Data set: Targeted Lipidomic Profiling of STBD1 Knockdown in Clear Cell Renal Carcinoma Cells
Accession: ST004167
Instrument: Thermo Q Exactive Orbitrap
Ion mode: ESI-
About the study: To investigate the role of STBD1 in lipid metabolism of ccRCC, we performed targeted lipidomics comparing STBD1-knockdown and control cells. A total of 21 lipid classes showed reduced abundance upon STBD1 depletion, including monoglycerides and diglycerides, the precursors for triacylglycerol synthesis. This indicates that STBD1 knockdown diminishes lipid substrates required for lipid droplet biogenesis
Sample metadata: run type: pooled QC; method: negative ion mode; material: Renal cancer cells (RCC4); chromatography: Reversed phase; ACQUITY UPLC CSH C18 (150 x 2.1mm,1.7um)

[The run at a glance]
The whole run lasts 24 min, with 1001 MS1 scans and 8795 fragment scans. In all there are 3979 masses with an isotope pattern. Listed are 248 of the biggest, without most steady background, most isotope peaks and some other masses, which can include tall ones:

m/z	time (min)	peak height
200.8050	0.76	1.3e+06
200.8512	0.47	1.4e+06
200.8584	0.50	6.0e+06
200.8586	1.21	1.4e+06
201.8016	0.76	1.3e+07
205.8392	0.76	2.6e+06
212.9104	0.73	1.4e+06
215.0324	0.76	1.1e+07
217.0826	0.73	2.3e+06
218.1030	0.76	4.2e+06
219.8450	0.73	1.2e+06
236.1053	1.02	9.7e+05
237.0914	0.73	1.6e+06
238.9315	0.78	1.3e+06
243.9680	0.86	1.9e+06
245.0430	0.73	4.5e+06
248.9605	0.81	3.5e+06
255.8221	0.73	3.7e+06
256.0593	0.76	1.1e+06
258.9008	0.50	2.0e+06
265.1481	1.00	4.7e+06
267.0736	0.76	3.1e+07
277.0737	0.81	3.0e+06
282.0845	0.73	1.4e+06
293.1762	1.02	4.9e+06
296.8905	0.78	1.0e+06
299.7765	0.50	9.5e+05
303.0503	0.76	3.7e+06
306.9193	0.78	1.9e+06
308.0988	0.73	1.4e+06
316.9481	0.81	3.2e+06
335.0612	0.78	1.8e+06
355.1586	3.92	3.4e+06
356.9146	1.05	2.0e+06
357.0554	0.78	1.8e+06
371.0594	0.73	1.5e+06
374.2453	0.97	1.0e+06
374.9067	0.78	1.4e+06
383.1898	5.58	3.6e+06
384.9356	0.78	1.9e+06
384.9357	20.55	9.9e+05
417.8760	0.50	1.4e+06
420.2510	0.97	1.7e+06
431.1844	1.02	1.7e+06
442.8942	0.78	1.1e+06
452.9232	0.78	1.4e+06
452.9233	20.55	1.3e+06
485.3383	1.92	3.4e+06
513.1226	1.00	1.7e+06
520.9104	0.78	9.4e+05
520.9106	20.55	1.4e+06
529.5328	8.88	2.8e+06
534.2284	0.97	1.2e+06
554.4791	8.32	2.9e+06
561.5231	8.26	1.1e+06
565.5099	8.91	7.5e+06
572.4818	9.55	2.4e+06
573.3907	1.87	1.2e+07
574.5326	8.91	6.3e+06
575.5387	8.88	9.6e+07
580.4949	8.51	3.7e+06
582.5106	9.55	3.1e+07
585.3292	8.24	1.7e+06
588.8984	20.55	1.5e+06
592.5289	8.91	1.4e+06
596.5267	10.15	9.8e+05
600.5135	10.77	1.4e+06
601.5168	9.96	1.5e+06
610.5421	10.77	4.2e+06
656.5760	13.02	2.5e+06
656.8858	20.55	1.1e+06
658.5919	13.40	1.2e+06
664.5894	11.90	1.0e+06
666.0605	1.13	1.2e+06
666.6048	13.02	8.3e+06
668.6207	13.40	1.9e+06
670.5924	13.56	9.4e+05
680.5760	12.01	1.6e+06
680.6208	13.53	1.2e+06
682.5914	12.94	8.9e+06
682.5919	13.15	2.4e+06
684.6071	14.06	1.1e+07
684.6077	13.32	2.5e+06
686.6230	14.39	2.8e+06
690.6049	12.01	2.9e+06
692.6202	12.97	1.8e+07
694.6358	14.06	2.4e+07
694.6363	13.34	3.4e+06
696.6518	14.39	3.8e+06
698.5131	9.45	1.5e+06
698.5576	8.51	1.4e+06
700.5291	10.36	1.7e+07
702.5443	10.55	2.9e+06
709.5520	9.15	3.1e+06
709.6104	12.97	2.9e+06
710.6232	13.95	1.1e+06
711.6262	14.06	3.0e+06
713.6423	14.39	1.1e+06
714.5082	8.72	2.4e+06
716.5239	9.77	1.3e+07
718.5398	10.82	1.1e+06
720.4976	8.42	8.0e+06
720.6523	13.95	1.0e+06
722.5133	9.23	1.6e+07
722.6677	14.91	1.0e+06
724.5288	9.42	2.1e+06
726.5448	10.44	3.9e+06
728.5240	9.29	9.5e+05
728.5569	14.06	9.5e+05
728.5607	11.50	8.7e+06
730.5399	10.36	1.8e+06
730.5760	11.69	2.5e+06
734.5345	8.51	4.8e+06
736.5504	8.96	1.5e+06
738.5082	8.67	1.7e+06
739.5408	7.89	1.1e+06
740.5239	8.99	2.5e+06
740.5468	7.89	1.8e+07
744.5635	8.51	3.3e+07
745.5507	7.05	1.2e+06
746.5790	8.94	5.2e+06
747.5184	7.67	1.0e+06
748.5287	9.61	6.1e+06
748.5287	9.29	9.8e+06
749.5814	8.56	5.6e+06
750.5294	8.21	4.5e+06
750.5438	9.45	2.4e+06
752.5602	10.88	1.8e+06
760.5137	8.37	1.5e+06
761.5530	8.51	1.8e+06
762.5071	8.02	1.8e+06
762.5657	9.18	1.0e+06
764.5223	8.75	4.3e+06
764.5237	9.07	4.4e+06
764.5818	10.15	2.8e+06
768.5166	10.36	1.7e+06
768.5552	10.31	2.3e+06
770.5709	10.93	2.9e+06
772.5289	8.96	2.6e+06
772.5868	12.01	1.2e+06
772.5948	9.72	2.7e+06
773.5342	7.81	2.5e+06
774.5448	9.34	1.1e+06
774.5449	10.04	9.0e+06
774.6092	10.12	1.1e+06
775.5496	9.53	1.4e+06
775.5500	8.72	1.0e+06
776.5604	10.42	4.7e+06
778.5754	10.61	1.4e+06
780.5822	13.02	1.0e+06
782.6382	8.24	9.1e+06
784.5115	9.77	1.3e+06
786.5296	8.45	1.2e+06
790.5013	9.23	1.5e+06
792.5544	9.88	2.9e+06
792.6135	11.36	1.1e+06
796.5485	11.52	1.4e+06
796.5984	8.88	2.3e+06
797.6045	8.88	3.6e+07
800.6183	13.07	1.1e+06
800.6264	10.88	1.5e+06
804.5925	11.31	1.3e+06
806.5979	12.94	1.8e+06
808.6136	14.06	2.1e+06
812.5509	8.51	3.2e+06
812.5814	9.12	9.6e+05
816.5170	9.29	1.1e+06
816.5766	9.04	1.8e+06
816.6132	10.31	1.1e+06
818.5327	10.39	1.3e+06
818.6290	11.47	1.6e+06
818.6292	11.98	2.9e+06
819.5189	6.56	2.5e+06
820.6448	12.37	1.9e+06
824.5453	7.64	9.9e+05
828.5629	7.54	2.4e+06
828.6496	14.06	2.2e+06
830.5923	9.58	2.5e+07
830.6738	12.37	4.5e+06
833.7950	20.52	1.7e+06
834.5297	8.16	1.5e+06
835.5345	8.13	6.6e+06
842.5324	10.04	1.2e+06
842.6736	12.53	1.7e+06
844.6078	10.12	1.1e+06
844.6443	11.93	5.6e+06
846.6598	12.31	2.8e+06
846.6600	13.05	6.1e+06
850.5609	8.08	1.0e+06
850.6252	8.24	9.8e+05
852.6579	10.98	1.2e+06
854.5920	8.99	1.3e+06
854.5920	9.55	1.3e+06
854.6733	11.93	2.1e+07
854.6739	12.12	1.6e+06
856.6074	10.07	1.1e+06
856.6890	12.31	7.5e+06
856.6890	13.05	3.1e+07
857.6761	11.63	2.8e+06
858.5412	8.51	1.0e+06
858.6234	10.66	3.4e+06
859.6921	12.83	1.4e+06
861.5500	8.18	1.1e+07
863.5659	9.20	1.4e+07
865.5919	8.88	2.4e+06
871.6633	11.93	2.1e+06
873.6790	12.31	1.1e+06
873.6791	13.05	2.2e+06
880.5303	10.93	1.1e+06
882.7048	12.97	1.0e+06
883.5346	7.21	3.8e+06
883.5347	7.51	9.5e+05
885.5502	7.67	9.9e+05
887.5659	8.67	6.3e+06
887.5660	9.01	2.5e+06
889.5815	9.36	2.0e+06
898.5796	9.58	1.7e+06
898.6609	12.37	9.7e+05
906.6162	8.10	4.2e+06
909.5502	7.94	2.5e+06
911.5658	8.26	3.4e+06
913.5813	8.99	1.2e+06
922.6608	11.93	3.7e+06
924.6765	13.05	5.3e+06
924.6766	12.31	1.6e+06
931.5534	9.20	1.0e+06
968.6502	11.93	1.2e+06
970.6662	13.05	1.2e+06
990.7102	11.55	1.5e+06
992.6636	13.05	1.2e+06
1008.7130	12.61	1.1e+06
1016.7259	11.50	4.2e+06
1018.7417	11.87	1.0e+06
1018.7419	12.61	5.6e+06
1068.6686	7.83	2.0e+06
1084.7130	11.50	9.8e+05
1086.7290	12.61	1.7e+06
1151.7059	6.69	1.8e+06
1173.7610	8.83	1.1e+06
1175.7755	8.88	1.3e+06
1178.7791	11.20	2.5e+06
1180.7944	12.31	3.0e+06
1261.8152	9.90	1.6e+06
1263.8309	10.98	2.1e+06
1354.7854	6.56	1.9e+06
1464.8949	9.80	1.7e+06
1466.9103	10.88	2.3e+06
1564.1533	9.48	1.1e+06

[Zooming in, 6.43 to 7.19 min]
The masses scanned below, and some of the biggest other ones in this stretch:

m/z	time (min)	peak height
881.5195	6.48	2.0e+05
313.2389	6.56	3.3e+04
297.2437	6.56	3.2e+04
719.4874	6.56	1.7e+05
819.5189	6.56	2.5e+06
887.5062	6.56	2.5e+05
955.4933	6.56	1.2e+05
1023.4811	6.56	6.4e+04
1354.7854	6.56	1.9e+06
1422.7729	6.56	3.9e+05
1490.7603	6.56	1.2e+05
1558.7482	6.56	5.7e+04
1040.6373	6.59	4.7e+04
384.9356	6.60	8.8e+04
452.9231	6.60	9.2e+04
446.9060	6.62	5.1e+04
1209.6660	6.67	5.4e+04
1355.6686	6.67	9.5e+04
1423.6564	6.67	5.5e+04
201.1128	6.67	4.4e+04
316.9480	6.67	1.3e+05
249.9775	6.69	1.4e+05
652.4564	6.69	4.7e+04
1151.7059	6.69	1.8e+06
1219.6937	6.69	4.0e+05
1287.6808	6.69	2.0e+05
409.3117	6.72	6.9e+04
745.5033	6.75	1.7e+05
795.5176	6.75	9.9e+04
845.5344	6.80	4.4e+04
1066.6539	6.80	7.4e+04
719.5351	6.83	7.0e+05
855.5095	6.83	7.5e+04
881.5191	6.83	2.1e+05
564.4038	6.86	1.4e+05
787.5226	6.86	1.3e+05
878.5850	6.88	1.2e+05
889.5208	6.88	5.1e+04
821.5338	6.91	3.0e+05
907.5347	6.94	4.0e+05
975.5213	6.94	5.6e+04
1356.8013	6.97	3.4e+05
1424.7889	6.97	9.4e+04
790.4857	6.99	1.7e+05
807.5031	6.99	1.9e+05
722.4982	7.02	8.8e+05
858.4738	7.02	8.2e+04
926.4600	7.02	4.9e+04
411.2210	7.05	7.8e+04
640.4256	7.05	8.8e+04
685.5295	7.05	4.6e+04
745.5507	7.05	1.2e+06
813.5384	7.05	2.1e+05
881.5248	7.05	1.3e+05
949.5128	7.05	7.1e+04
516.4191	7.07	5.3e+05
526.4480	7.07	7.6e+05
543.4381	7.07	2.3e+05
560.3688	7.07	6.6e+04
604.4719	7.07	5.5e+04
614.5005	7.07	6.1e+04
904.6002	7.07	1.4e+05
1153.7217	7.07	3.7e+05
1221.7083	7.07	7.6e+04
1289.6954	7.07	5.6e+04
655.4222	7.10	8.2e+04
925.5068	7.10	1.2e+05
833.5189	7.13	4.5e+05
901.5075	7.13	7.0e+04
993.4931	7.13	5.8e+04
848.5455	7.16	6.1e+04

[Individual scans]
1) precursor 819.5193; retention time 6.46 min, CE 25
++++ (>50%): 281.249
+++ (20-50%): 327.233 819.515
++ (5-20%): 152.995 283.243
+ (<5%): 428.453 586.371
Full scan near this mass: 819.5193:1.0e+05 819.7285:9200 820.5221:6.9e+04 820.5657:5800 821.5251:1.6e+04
PG 18:1_22:6, C46H77O10P, [M-H]-; phosphatidylglycerol (or its isomer BMP) by its class-specific fragments.
Peaks: 152.995 C3H6O5P-; 281.249 C18H33O2-; 283.243 C21H31-; 327.233 C22H31O2-; 819.515 C46H76O10P- (precursor)

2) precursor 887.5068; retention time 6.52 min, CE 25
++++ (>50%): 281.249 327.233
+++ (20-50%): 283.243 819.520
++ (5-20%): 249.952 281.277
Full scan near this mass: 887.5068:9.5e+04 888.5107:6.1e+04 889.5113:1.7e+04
Elutes with scan 1, and the two masses fit one molecule, C46H77O10P, as [M-H]- there and [M-H+HCOONa]- here. The ion is then C47H77NaO12P-.
Peaks: 281.249 C18H33O2-; 283.243 C21H31-; 327.233 C22H31O2-; 819.520 C46H76O10P- (CHNaO2 lost)

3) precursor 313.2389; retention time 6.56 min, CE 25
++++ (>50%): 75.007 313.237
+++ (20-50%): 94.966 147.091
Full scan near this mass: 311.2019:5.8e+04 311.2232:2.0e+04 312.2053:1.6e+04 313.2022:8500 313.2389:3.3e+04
Best ion formula, uncertain: C18H33O4-. Much of the strong signal is not assigned to this ion.

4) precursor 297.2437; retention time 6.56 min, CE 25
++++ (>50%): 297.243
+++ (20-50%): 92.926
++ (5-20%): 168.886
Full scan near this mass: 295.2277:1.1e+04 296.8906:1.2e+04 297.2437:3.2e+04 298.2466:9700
Best ion formula, uncertain: C18H33O3-. A better scan would help confirm this.

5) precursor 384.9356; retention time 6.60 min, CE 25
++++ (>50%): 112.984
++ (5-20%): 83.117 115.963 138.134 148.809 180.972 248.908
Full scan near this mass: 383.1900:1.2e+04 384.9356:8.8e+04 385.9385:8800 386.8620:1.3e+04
Probably not a sample metabolite as such: salt cluster ion, C6O6F9Na2-. (p = 0.94)

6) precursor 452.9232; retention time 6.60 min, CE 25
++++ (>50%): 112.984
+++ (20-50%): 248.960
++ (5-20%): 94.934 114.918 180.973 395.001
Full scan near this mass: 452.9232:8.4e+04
Likely inorganic or metal-containing ion. (p = 0.80)

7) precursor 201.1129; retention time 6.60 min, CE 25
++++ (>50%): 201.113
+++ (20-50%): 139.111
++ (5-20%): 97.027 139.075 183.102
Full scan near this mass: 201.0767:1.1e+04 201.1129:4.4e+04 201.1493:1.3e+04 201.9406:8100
Best ion formula, uncertain: C10H17O4-. A better scan would help confirm this.

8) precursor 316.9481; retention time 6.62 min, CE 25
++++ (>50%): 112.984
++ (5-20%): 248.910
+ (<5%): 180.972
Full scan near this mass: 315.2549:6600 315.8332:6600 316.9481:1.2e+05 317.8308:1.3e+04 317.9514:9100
Likely inorganic or metal-containing ion. (p = 0.80)

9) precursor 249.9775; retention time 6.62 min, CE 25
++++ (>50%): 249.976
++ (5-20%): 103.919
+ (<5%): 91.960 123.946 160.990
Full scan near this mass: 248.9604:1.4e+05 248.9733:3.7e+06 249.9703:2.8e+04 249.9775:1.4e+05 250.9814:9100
Likely inorganic or metal-containing ion. (p = 0.65)

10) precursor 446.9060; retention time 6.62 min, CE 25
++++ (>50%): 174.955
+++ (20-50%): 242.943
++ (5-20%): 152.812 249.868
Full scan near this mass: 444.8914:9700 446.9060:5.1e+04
Likely inorganic or metal-containing ion. (p = 0.65)

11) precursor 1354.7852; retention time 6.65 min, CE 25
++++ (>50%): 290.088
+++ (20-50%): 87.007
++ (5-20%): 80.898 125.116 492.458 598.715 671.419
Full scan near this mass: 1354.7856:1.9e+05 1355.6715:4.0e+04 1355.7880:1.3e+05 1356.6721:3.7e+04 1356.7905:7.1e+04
Best ion formula, uncertain: C65H116N3O26-. (p = 0.59).
Peaks: 290.088 C11H16NO8-; 492.458 C35H58N-
Chance of each structure for C65H117N3O26 [M-H]-: GM2 d18:1/16:0, CCCCCCCCCCCCCC=CC(O)C(COC1OC(CO)C(OC2OC(CO)C(OC3OC(CO)C(O)C(O)C3NC(C)=O)C(OC3(C(=O)O)CC(O)C(NC(C)=O)C(C(O)C(O)CO)O3)C2O)C(O)C1O)NC(=O)CCCCCCCCCCCCCCC 0.22; GM2 d20:1/14:0, CCCCCCCCCCCCCCCC=CC(O)C(COC1OC(CO)C(OC2OC(CO)C(OC3OC(CO)C(O)C(O)C3NC(C)=O)C(OC3(C(=O)O)CC(O)C(NC(C)=O)C(C(O)C(O)CO)O3)C2O)C(O)C1O)NC(=O)CCCCCCCCCCCCC 0.06; GM2 d18:0/16:1, CCCCCCCCCC=CCCCCC(=O)NC(COC1OC(CO)C(OC2OC(CO)C(OC3OC(CO)C(O)C(O)C3NC(C)=O)C(OC3(C(=O)O)CC(O)C(NC(C)=O)C(C(O)C(O)CO)O3)C2O)C(O)C1O)C(O)CCCCCCCCCCCCCCC 0.04; CCCCCCCCCCCCCC=CC(O)C(COC1OC(CO)C(OC2OC(CO)C(OC3OC(COC4(C(=O)O)CC(O)C(NC(C)=O)C(C(O)C(O)CO)O4)C(O)C(O)C3NC(C)=O)C(O)C2O)C(O)C1O)NC(=O)CCCCCCCCCCCCCCC 0.04; GM2 d20:0/14:1, CCCCC=CCCCCCCCC(=O)NC(COC1OC(CO)C(OC2OC(CO)C(OC3OC(CO)C(O)C(O)C3NC(C)=O)C(OC3(C(=O)O)CC(O)C(NC(C)=O)C(C(O)C(O)CO)O3)C2O)C(O)C1O)C(O)CCCCCCCCCCCCCCCCC 0.04; other 0.60

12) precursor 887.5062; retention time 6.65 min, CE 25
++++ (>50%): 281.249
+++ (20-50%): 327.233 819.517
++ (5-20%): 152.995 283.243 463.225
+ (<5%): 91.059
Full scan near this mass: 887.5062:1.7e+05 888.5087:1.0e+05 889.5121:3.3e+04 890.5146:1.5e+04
Elutes with scan 1, and together they fit one molecule, C46H77O10P, as [M-H]- there and [M-H+HCOONa]- here. So this ion is probably C47H77NaO12P-.
Peaks: 281.249 C18H33O2-; 283.243 C21H31-; 327.233 C22H31O2-

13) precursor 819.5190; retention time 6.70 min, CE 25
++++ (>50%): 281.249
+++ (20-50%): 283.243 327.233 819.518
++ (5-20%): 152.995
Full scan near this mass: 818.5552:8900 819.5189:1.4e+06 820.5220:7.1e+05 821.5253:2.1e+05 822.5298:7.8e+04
PG 18:1_22:6, C46H77O10P, [M-H]-; phosphatidylglycerol (or its isomer BMP) by its class-specific fragments.
Peaks: 152.995 C3H6O5P-; 281.249 C18H33O2-; 283.243 C21H31-; 327.233 C22H31O2-; 819.518 C46H76O10P- (precursor)

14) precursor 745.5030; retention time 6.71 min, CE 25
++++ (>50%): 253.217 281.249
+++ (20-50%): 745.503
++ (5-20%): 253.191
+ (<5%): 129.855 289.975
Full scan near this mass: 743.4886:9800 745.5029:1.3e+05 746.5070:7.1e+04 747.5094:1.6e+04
Likely formula C40H75O10P ([M-H]-, ion C40H74O10P-). (p = 0.93). Likely class: Glycerophospholipids.
Peaks: 253.217 C16H29O2-; 281.249 C18H33O2-; 745.503 C40H74O10P- (precursor)

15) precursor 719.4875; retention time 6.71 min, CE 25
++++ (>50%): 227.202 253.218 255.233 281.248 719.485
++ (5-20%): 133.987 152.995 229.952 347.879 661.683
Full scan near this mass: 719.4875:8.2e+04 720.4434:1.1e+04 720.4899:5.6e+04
Level 3: PG 32:1 | C38H73O10P | [M-H]-.
Peaks: 152.995 C3H6O5P-; 227.202 C14H27O2-; 253.218 C16H29O2-; 255.233 C16H31O2-; 281.248 C18H33O2-; 719.485 C38H72O10P- (precursor)

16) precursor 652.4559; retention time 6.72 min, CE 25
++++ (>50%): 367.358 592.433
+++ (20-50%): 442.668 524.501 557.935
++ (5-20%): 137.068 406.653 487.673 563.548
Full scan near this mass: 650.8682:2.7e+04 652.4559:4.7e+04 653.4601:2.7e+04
Lipid: LPC 24:0 (C32H66NO7P, [M+HCOO]-).
Peaks: 367.358 C24H47O2-; 592.433 C31H63NO7P- (C2H4O2 lost)

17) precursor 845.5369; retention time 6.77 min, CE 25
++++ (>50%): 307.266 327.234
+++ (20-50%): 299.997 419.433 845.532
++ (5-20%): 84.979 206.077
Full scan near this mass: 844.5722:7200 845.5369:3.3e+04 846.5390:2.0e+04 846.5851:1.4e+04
Best ion formula, uncertain: C48H78O10P-. A better scan would help confirm this.

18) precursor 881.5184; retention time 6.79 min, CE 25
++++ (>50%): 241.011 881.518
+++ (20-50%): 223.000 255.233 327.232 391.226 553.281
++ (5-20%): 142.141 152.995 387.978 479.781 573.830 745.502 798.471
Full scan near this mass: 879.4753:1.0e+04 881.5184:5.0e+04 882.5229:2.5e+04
[M-H]- of PI 16:0_22:6, C47H79O13P (rule-based lipid annotation).
Peaks: 152.995 C3H6O5P-; 241.011 C6H10O8P-; 255.233 C16H31O2-; 327.232 C22H31O2-; 391.226 C19H36O6P-; 745.502 C40H74O10P- (C7H4O3 lost); 798.471 C42H71O12P-•; 881.518 C47H78O13P- (precursor)

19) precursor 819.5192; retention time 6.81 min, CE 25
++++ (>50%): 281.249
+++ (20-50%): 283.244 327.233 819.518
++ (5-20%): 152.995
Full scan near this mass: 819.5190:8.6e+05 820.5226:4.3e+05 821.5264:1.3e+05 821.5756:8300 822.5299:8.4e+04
PG 18:1_22:6, C46H77O10P, [M-H]-; phosphatidylglycerol (or its isomer BMP) by its class-specific fragments.
Peaks: 152.995 C3H6O5P-; 281.249 C18H33O2-; 283.244 C21H31-; 327.233 C22H31O2-; 819.518 C46H76O10P- (precursor)

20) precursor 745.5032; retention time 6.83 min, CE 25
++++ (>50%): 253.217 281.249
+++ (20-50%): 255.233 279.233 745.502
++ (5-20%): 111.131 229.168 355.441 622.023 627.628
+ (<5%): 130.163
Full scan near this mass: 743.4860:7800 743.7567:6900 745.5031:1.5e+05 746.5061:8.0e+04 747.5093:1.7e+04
Likely formula C40H75O10P ([M-H]-, ion C40H74O10P-). (p = 0.95). Likely class: Glycerophospholipids.
Peaks: 253.217 C16H29O2-; 255.233 C16H31O2-; 279.233 C18H31O2-; 281.249 C18H33O2-; 745.502 C40H74O10P- (precursor)

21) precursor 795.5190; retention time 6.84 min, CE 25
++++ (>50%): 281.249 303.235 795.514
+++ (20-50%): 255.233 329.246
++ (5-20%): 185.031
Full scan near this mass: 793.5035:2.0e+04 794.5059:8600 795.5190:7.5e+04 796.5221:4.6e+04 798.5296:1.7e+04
Ion formula C44H76O10P-; adduct and structure open. A better scan would help confirm this.

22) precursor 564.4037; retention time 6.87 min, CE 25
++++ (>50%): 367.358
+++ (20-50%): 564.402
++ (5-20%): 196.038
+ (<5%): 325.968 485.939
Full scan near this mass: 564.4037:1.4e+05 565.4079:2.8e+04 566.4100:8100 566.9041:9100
Level 3: LPE 24:0 | C29H60NO7P | [M-H]-. Branching and the place of the chain on the backbone are not determined.
Peaks: 196.038 C5H11NO5P-; 367.358 C24H47O2- (C5H12NO5P lost); 564.402 C29H59NO7P- (precursor)

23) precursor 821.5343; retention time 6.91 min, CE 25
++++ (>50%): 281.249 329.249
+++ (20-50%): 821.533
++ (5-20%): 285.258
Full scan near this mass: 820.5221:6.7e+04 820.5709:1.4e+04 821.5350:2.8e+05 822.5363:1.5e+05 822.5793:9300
[M-H]- of PG 18:1_22:5, C46H79O10P (rule-based lipid annotation). Chain lengths come from the fragments; sn-positions and double-bond positions are open.
Peaks: 281.249 C18H33O2-; 285.258 C21H33-; 329.249 C22H33O2-; 821.533 C46H78O10P- (precursor)

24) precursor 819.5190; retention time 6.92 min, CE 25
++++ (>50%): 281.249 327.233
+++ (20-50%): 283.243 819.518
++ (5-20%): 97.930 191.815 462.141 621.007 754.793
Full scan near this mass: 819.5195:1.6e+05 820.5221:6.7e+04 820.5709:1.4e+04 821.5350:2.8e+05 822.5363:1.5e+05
Likely formula C46H77O10P ([M-H]-, ion C46H76O10P-). (p = 0.98). Likely class: Glycerophospholipids.
Peaks: 281.249 C18H33O2-; 283.243 C21H31-; 327.233 C22H31O2-; 819.518 C46H76O10P- (precursor)

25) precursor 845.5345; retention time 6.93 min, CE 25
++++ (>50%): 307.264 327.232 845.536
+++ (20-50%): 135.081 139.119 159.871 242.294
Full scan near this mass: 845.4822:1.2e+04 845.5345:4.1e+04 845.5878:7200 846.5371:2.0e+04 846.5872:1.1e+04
Ion formula C48H78O10P-; adduct and structure open. (p = 0.92). Likely class: Glycerophospholipids.
Peaks: 135.081 C9H11O-; 307.264 C20H35O2-; 327.232 C22H31O2-; 845.536 C48H78O10P- (precursor)

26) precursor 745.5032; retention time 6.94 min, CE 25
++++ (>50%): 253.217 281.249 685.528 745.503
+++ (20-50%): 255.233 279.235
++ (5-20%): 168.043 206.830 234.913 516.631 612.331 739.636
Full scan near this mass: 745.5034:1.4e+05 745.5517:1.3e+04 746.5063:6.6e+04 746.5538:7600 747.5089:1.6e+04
Likely formula C40H75O10P ([M-H]-, ion C40H74O10P-). (p = 0.97). Likely class: Glycerophospholipids.
Peaks: 168.043 C8H8O4-•; 253.217 C16H29O2-; 255.233 C16H31O2-; 281.249 C18H33O2-; 745.503 C40H74O10P- (precursor)

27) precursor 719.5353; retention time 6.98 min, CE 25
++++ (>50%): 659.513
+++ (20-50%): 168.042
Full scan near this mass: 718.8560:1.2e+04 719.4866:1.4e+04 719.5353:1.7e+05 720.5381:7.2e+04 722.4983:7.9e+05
[M+HCOO]- of SM 32:1;O2, C37H75N2O6P (rule-based lipid annotation). Sum composition; the individual chains are not resolved.
Peaks: 168.042 C8H8O4-•; 659.513 C36H72N2O6P- (C2H4O2 lost)

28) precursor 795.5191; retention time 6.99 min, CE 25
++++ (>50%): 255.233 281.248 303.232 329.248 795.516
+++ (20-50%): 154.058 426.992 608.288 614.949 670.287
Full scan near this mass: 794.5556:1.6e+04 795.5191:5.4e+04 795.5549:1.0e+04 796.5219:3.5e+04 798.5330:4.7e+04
Best ion formula, uncertain: C44H76O10P-.
Peaks: 255.233 C16H31O2-; 281.248 C18H33O2-; 303.232 C20H31O2-; 329.248 C22H33O2-; 795.516 C44H76O10P- (precursor)

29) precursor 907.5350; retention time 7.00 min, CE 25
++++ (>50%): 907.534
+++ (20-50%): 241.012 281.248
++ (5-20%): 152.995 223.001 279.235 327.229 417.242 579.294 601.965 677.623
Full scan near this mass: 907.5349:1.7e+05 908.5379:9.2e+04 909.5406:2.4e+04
Ion formula C49H80O13P-; adduct and structure open. (p = 0.99). Likely class: Glycerophospholipids.
Peaks: 152.995 C3H6O5P-; 223.001 C6H8O7P-; 241.012 C6H10O8P-; 281.248 C18H33O2-; 417.242 C21H38O6P-; 579.294 C27H48O11P-; 907.534 C49H80O13P- (precursor)

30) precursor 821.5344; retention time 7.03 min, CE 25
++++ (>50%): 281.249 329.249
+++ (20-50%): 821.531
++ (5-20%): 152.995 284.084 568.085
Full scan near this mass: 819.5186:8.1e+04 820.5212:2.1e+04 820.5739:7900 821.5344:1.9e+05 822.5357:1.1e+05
phosphatidylglycerol (or its isomer BMP); PG 18:1_22:5; C46H79O10P; [M-H]-. Double-bond positions are not determined.
Peaks: 152.995 C3H6O5P-; 281.249 C18H33O2-; 329.249 C22H33O2-; 821.531 C46H78O10P- (precursor)

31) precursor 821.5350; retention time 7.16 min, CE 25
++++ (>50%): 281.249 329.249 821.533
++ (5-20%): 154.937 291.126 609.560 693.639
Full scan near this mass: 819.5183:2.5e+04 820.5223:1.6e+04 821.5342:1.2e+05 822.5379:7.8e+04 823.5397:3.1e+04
Likely formula C46H79O10P ([M-H]-, ion C46H78O10P-). (p = 0.93). Likely class: Glycerophospholipids.
Peaks: 281.249 C18H33O2-; 329.249 C22H33O2-; 609.560 C42H73O2-; 821.533 C46H78O10P- (precursor)

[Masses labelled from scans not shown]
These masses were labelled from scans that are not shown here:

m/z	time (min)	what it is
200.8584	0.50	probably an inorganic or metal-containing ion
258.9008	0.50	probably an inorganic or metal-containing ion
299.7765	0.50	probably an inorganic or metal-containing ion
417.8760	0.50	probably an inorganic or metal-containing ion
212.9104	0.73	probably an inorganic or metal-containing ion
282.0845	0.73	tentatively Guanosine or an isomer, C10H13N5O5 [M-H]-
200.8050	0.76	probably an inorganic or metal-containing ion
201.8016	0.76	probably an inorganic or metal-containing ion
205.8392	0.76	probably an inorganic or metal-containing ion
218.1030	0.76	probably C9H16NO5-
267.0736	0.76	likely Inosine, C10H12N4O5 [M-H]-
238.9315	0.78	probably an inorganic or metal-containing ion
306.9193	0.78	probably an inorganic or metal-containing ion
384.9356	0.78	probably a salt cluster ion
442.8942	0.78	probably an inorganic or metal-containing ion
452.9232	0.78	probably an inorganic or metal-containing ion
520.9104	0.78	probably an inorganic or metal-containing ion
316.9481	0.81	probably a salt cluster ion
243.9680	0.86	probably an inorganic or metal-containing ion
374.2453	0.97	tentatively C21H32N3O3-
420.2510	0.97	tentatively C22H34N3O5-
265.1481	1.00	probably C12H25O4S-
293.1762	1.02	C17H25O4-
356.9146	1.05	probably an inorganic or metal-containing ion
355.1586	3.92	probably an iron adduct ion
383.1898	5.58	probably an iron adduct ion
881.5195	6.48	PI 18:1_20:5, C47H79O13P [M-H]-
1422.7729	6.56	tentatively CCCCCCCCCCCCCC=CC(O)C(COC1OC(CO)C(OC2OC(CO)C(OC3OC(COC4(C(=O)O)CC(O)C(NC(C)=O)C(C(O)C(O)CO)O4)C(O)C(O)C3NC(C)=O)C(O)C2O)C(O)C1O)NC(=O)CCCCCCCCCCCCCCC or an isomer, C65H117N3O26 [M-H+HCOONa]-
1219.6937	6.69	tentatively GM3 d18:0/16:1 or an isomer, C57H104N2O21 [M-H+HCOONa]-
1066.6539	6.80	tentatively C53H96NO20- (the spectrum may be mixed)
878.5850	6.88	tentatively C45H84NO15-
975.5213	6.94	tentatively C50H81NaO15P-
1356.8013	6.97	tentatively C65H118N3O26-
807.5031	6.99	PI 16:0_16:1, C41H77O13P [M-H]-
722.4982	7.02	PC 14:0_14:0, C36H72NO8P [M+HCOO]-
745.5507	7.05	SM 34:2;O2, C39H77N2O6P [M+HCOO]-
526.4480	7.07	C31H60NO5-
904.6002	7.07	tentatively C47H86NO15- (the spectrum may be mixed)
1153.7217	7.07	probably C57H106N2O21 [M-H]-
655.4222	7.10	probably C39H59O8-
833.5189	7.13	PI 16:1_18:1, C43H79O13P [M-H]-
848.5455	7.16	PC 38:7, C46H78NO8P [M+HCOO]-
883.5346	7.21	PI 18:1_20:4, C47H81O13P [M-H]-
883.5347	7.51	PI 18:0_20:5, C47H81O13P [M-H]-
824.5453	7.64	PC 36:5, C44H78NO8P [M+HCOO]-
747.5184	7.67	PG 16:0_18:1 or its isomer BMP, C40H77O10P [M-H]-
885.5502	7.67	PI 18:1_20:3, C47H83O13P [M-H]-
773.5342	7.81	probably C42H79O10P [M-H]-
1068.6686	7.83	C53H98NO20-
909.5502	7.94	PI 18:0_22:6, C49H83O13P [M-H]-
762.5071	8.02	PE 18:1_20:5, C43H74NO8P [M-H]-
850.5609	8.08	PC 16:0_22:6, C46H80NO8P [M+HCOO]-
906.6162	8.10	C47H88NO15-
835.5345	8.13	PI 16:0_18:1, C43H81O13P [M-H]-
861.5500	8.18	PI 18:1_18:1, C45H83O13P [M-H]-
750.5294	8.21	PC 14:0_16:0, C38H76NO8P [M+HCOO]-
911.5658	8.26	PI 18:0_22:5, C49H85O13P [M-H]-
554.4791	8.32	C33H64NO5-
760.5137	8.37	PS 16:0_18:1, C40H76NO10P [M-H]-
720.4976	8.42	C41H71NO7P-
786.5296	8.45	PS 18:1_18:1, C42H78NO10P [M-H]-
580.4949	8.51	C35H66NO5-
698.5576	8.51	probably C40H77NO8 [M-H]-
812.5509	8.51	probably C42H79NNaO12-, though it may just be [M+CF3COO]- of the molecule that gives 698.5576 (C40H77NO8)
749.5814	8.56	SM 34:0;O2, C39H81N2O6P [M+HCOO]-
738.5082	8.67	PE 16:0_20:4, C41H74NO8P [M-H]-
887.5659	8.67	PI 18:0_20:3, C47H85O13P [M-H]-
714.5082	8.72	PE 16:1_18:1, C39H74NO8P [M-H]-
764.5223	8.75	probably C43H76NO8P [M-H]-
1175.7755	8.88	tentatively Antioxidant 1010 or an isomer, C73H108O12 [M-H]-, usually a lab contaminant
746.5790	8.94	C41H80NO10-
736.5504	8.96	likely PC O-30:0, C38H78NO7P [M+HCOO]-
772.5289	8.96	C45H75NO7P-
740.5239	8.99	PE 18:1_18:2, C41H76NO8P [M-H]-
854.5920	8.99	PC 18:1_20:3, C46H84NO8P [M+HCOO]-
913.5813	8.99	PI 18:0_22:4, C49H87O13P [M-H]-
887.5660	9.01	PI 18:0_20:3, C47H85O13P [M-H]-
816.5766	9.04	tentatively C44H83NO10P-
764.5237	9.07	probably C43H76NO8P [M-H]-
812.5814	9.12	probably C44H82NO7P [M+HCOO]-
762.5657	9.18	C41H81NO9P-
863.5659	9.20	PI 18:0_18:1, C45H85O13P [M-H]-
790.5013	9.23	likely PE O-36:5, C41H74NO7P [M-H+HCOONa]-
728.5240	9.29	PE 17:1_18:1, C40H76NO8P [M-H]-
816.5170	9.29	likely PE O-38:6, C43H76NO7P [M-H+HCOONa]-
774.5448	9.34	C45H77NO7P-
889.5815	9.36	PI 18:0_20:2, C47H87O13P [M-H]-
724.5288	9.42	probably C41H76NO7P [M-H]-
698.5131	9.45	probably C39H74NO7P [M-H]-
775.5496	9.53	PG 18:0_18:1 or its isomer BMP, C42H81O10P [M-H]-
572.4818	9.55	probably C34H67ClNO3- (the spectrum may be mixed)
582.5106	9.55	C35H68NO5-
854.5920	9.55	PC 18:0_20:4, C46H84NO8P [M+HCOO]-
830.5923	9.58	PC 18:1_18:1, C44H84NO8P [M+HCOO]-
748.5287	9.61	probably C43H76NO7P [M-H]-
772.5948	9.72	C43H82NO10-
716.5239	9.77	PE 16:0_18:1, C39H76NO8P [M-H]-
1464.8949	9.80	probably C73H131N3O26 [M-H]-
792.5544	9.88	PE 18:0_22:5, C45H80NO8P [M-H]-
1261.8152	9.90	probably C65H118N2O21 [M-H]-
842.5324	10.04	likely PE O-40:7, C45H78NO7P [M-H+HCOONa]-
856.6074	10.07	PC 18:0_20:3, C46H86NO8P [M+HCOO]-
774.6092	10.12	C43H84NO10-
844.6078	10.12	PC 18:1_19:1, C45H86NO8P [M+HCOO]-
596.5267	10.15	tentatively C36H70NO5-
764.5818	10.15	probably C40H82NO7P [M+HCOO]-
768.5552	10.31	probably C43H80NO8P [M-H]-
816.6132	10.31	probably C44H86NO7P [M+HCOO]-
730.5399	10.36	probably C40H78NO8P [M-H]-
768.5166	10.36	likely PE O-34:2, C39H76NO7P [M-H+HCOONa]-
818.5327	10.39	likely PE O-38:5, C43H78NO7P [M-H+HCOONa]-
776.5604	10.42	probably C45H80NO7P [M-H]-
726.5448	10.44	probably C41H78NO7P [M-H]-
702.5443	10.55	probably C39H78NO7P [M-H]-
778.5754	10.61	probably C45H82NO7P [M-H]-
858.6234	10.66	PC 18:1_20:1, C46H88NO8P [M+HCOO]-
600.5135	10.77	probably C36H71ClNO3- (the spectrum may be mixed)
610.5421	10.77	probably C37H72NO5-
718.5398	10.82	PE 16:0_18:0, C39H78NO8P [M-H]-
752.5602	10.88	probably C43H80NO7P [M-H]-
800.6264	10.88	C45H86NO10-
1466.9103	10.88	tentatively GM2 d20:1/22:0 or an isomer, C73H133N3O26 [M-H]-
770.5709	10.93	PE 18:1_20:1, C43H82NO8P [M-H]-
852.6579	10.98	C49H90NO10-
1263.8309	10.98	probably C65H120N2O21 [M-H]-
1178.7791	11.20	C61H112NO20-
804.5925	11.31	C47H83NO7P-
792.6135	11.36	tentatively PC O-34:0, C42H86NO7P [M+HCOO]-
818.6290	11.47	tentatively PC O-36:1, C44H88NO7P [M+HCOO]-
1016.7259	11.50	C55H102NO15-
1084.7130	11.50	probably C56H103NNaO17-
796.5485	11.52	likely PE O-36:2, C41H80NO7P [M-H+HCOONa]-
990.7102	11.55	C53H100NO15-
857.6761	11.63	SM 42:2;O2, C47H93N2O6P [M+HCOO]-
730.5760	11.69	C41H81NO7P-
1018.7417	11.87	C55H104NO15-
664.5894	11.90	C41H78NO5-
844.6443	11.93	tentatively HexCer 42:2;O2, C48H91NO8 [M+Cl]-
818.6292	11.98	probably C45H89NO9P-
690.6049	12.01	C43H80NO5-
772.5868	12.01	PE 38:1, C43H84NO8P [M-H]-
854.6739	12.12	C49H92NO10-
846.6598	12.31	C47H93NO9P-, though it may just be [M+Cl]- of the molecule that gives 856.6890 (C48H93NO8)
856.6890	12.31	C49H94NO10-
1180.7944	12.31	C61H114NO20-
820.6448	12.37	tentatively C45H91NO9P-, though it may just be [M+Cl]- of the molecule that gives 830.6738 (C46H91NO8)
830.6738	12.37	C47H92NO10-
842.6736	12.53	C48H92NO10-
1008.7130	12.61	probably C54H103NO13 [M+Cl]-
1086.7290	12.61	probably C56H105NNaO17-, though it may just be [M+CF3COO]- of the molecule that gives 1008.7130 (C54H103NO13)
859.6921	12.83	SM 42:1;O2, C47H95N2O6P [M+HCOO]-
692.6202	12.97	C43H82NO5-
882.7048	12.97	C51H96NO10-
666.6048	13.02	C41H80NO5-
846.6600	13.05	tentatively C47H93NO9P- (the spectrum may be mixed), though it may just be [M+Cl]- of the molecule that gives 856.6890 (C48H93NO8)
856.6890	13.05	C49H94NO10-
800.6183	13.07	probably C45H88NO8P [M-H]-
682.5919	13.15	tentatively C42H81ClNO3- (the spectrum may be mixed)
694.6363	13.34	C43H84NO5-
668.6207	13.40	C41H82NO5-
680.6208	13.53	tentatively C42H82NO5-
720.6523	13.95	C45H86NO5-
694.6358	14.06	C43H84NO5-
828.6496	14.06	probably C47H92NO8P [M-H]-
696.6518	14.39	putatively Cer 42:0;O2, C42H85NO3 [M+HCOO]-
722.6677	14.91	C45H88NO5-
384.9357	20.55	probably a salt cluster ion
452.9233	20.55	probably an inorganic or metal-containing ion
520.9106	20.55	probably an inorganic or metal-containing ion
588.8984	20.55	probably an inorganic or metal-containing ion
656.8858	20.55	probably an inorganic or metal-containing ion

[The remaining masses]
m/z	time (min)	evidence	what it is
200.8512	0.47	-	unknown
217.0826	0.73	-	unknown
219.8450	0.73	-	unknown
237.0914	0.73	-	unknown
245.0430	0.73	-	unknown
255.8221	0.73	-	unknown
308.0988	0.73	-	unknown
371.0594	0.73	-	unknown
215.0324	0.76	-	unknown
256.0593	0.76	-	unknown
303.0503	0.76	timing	probably [M+Cl]- of the molecule that gives 267.0736 (likely Inosine)
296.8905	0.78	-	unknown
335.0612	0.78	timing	probably [M-H+HCOONa]- of the molecule that gives 267.0736 (likely Inosine)
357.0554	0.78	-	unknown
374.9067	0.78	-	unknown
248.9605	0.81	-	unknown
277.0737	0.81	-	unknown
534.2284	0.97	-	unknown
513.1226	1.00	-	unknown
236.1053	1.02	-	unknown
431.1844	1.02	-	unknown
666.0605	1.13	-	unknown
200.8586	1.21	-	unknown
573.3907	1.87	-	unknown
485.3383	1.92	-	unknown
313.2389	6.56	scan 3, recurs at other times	tentatively C18H33O4- (the spectrum may be mixed) (perhaps background, or a peak's tail)
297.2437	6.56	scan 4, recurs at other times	tentatively C18H33O3- (perhaps background, or a peak's tail)
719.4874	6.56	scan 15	PG 32:1 or its isomer BMP, C38H73O10P [M-H]-
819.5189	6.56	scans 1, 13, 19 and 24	PG 18:1_22:6 or its isomer BMP, C46H77O10P [M-H]-
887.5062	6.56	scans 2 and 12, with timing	probably [M-H+HCOONa]- of the molecule that gives 819.5189 (PG 18:1_22:6 or its isomer BMP)
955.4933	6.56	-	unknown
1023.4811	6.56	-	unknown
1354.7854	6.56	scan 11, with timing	probably [M-H]- of the molecule that gives 1422.7729 (C65H117N3O26)
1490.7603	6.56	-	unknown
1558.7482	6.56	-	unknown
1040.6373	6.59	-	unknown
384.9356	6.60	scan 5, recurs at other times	probably a salt cluster ion (perhaps background, or a peak's tail)
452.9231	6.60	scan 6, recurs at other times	probably an inorganic or metal-containing ion (perhaps background, or a peak's tail)
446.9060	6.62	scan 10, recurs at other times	probably an inorganic or metal-containing ion (perhaps background, or a peak's tail)
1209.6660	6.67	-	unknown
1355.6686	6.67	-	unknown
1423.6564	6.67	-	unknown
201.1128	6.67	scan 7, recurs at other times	tentatively C10H17O4- (perhaps background, or a peak's tail)
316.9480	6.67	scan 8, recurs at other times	probably an inorganic or metal-containing ion (perhaps background, or a peak's tail)
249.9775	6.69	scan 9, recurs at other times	probably an inorganic or metal-containing ion (perhaps background, or a peak's tail)
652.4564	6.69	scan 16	LPC 24:0, C32H66NO7P [M+HCOO]-
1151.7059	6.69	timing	probably [M-H]- of the molecule that gives 1219.6937 (tentatively GM3 d18:0/16:1 or an isomer)
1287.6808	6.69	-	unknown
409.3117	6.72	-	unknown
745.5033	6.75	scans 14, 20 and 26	probably C40H75O10P [M-H]-
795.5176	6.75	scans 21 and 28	probably C44H76O10P-
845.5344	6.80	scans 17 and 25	tentatively C48H78O10P-
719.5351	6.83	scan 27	SM 32:1;O2, C37H75N2O6P [M+HCOO]-
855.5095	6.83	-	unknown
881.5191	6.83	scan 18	PI 16:0_22:6, C47H79O13P [M-H]-
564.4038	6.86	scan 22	LPE 24:0, C29H60NO7P [M-H]-
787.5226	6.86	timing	probably [M+HCOO+HCOONa]- of the molecule that gives 719.5351 (SM 32:1;O2)
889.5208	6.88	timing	probably [M-H+HCOONa]- of the molecule that gives 821.5338 (PG 18:1_22:5 or its isomer BMP)
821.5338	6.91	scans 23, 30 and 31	PG 18:1_22:5 or its isomer BMP, C46H79O10P [M-H]-
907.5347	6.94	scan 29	C49H80O13P-
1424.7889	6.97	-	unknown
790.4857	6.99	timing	probably [M+HCOO+HCOONa]- of the molecule that gives 722.4982 (PC 14:0_14:0)
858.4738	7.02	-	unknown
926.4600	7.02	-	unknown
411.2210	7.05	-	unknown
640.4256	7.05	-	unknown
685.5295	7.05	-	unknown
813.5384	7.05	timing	probably [M+HCOO+HCOONa]- of the molecule that gives 745.5507 (SM 34:2;O2)
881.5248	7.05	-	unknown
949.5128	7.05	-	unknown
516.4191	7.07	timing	probably [M+Cl]- of the molecule that gives 526.4480 (C30H59NO3)
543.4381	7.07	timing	probably [M+NO3]- of the molecule that gives 526.4480 (C30H59NO3)
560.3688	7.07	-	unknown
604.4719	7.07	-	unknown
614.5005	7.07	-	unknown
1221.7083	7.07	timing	probably [M-H+HCOONa]- of the molecule that gives 1153.7217 (C57H106N2O21)
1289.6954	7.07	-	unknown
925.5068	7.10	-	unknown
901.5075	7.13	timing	probably [M-H+HCOONa]- of the molecule that gives 833.5189 (PI 16:1_18:1)
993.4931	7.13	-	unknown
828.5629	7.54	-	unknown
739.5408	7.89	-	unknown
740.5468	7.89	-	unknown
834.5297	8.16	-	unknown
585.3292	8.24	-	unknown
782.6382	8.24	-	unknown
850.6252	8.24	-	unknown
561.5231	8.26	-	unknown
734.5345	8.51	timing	probably [M+Cl]- of the molecule that gives 698.5576 (C40H77NO8)
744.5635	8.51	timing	probably [M+HCOO]- of the molecule that gives 698.5576 (C40H77NO8)
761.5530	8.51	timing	probably [M+NO3]- of the molecule that gives 698.5576 (C40H77NO8)
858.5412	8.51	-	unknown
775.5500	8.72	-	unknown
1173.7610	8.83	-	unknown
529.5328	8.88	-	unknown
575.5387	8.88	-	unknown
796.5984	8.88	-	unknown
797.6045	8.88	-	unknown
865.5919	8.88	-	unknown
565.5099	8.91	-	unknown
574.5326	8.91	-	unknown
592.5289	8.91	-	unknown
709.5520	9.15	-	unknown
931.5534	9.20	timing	probably [M-H+HCOONa]- of the molecule that gives 863.5659 (PI 18:0_18:1)
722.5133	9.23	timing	probably [M-H]- of the molecule that gives 790.5013 (likely PE O-36:5)
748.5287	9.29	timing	probably [M-H]- of the molecule that gives 816.5170 (likely PE O-38:6)
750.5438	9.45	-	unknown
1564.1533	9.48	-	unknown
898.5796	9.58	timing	probably [M+HCOO+HCOONa]- of the molecule that gives 830.5923 (PC 18:1_18:1)
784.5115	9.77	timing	probably [M-H+HCOONa]- of the molecule that gives 716.5239 (PE 16:0_18:1)
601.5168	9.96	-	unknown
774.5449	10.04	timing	probably [M-H]- of the molecule that gives 842.5324 (likely PE O-40:7)
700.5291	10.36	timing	probably [M-H]- of the molecule that gives 768.5166 (likely PE O-34:2)
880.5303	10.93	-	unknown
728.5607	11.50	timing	probably [M-H]- of the molecule that gives 796.5485 (likely PE O-36:2)
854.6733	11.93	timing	probably [M+HCOO]- of the molecule that gives 844.6443 (tentatively HexCer 42:2;O2)
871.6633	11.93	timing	probably [M+NO3]- of the molecule that gives 844.6443 (tentatively HexCer 42:2;O2)
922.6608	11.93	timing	probably [M+CF3COO]- of the molecule that gives 844.6443 (tentatively HexCer 42:2;O2)
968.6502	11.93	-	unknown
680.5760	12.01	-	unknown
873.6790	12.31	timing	probably [M+NO3]- of the molecule that gives 856.6890 (C48H93NO8)
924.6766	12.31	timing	probably [M+HCOO+HCOONa]- of the molecule that gives 856.6890 (C48H93NO8)
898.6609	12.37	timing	probably [M+HCOO+HCOONa]- of the molecule that gives 830.6738 (C46H91NO8)
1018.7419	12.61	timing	probably [M+HCOO]- of the molecule that gives 1008.7130 (C54H103NO13)
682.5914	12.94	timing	probably [M+Cl]- of the molecule that gives 692.6202 (C42H81NO3)
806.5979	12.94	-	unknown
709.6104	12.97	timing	probably [M+NO3]- of the molecule that gives 692.6202 (C42H81NO3)
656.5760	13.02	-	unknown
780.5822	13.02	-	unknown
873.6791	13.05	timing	probably [M+NO3]- of the molecule that gives 856.6890 (C48H93NO8)
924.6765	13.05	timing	probably [M+HCOO+HCOONa]- of the molecule that gives 856.6890 (C48H93NO8)
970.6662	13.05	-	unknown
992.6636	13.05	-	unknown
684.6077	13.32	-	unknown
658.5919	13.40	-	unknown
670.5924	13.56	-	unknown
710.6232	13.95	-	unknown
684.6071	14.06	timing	probably [M+Cl]- of the molecule that gives 694.6358 (C42H83NO3)
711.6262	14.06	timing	probably [M+NO3]- of the molecule that gives 694.6358 (C42H83NO3)
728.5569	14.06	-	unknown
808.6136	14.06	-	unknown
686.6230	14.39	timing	probably [M+Cl]- of the molecule that gives 696.6518 (putatively Cer 42:0;O2)
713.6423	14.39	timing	probably [M+NO3]- of the molecule that gives 696.6518 (putatively Cer 42:0;O2)
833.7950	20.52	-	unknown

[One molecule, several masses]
- At 0.76 min, 3 masses probably come from one molecule, likely Inosine (C10H12N4O5): 267.0736 [M-H]-, 303.0503 [M+Cl]- and 335.0612 [M-H+HCOONa]-.
- At 6.56 min, 2 masses probably come from one molecule, PG 18:1_22:6 or its isomer BMP (C46H77O10P): 819.5189 [M-H]- and 887.5062 [M-H+HCOONa]-.
- At 6.56 min, 2 masses probably come from one molecule, tentatively CCCCCCCCCCCCCC=CC(O)C(COC1OC(CO)C(OC2OC(CO)C(OC3OC(COC4(C(=O)O)CC(O)C(NC(C)=O)C(C(O)C(O)CO)O4)C(O)C(O)C3NC(C)=O)C(O)C2O)C(O)C1O)NC(=O)CCCCCCCCCCCCCCC or an isomer (C65H117N3O26): 1422.7729 [M-H+HCOONa]- and 1354.7854 [M-H]-.
- At 6.69 min, 2 masses probably come from one molecule, tentatively GM3 d18:0/16:1 or an isomer (C57H104N2O21): 1219.6937 [M-H+HCOONa]- and 1151.7059 [M-H]-.
- At 6.83 min, 2 masses probably come from one molecule, SM 32:1;O2 (C37H75N2O6P): 719.5351 [M+HCOO]- and 787.5226 [M+HCOO+HCOONa]-.
- At 6.91 min, 2 masses probably come from one molecule, PG 18:1_22:5 or its isomer BMP (C46H79O10P): 821.5338 [M-H]- and 889.5208 [M-H+HCOONa]-.
- At 7.02 min, 2 masses probably come from one molecule, PC 14:0_14:0 (C36H72NO8P): 722.4982 [M+HCOO]- and 790.4857 [M+HCOO+HCOONa]-.
- At 7.05 min, 2 masses probably come from one molecule, SM 34:2;O2 (C39H77N2O6P): 745.5507 [M+HCOO]- and 813.5384 [M+HCOO+HCOONa]-.
- At 7.07 min, 2 masses probably come from one molecule, C57H106N2O21: 1153.7217 [M-H]- and 1221.7083 [M-H+HCOONa]-.
- At 7.07 min, 3 masses probably come from one molecule, C30H59NO3: 526.4480 [M+HCOO]-, 516.4191 [M+Cl]- and 543.4381 [M+NO3]-.
- At 7.13 min, 2 masses probably come from one molecule, PI 16:1_18:1 (C43H79O13P): 833.5189 [M-H]- and 901.5075 [M-H+HCOONa]-.
- At 8.51 min, 4 masses probably come from one molecule, C40H77NO8: 698.5576 [M-H]-, 744.5635 [M+HCOO]-, 734.5345 [M+Cl]- and 761.5530 [M+NO3]-.
- At 9.20 min, 2 masses probably come from one molecule, PI 18:0_18:1 (C45H85O13P): 863.5659 [M-H]- and 931.5534 [M-H+HCOONa]-.
- At 9.23 min, 2 masses probably come from one molecule, likely PE O-36:5 (C41H74NO7P): 790.5013 [M-H+HCOONa]- and 722.5133 [M-H]-.
- At 9.29 min, 2 masses probably come from one molecule, likely PE O-38:6 (C43H76NO7P): 816.5170 [M-H+HCOONa]- and 748.5287 [M-H]-.
- At 9.58 min, 2 masses probably come from one molecule, PC 18:1_18:1 (C44H84NO8P): 830.5923 [M+HCOO]- and 898.5796 [M+HCOO+HCOONa]-.
- At 9.77 min, 2 masses probably come from one molecule, PE 16:0_18:1 (C39H76NO8P): 716.5239 [M-H]- and 784.5115 [M-H+HCOONa]-.
- At 10.04 min, 2 masses probably come from one molecule, likely PE O-40:7 (C45H78NO7P): 842.5324 [M-H+HCOONa]- and 774.5449 [M-H]-.
- At 10.36 min, 2 masses probably come from one molecule, likely PE O-34:2 (C39H76NO7P): 768.5166 [M-H+HCOONa]- and 700.5291 [M-H]-.
- At 11.52 min, 2 masses probably come from one molecule, likely PE O-36:2 (C41H80NO7P): 796.5485 [M-H+HCOONa]- and 728.5607 [M-H]-.
- At 11.93 min, 4 masses probably come from one molecule, tentatively HexCer 42:2;O2 (C48H91NO8): 844.6443 [M+Cl]-, 854.6733 [M+HCOO]-, 871.6633 [M+NO3]- and 922.6608 [M+CF3COO]-.
- At 12.31 min, 3 masses probably come from one molecule, C48H93NO8: 856.6890 [M+HCOO]-, 873.6790 [M+NO3]- and 924.6766 [M+HCOO+HCOONa]-.
- At 12.37 min, 2 masses probably come from one molecule, C46H91NO8: 830.6738 [M+HCOO]- and 898.6609 [M+HCOO+HCOONa]-.
- At 12.61 min, 2 masses probably come from one molecule, C54H103NO13: 1008.7130 [M+Cl]- and 1018.7419 [M+HCOO]-.
- At 12.97 min, 3 masses probably come from one molecule, C42H81NO3: 692.6202 [M+HCOO]-, 682.5914 [M+Cl]- and 709.6104 [M+NO3]-.
- At 13.05 min, 3 masses probably come from one molecule, C48H93NO8: 856.6890 [M+HCOO]-, 873.6791 [M+NO3]- and 924.6765 [M+HCOO+HCOONa]-.
- At 14.06 min, 3 masses probably come from one molecule, C42H83NO3: 694.6358 [M+HCOO]-, 684.6071 [M+Cl]- and 711.6262 [M+NO3]-.
- At 14.39 min, 3 masses probably come from one molecule, putatively Cer 42:0;O2 (C42H85NO3): 696.6518 [M+HCOO]-, 686.6230 [M+Cl]- and 713.6423 [M+NO3]-.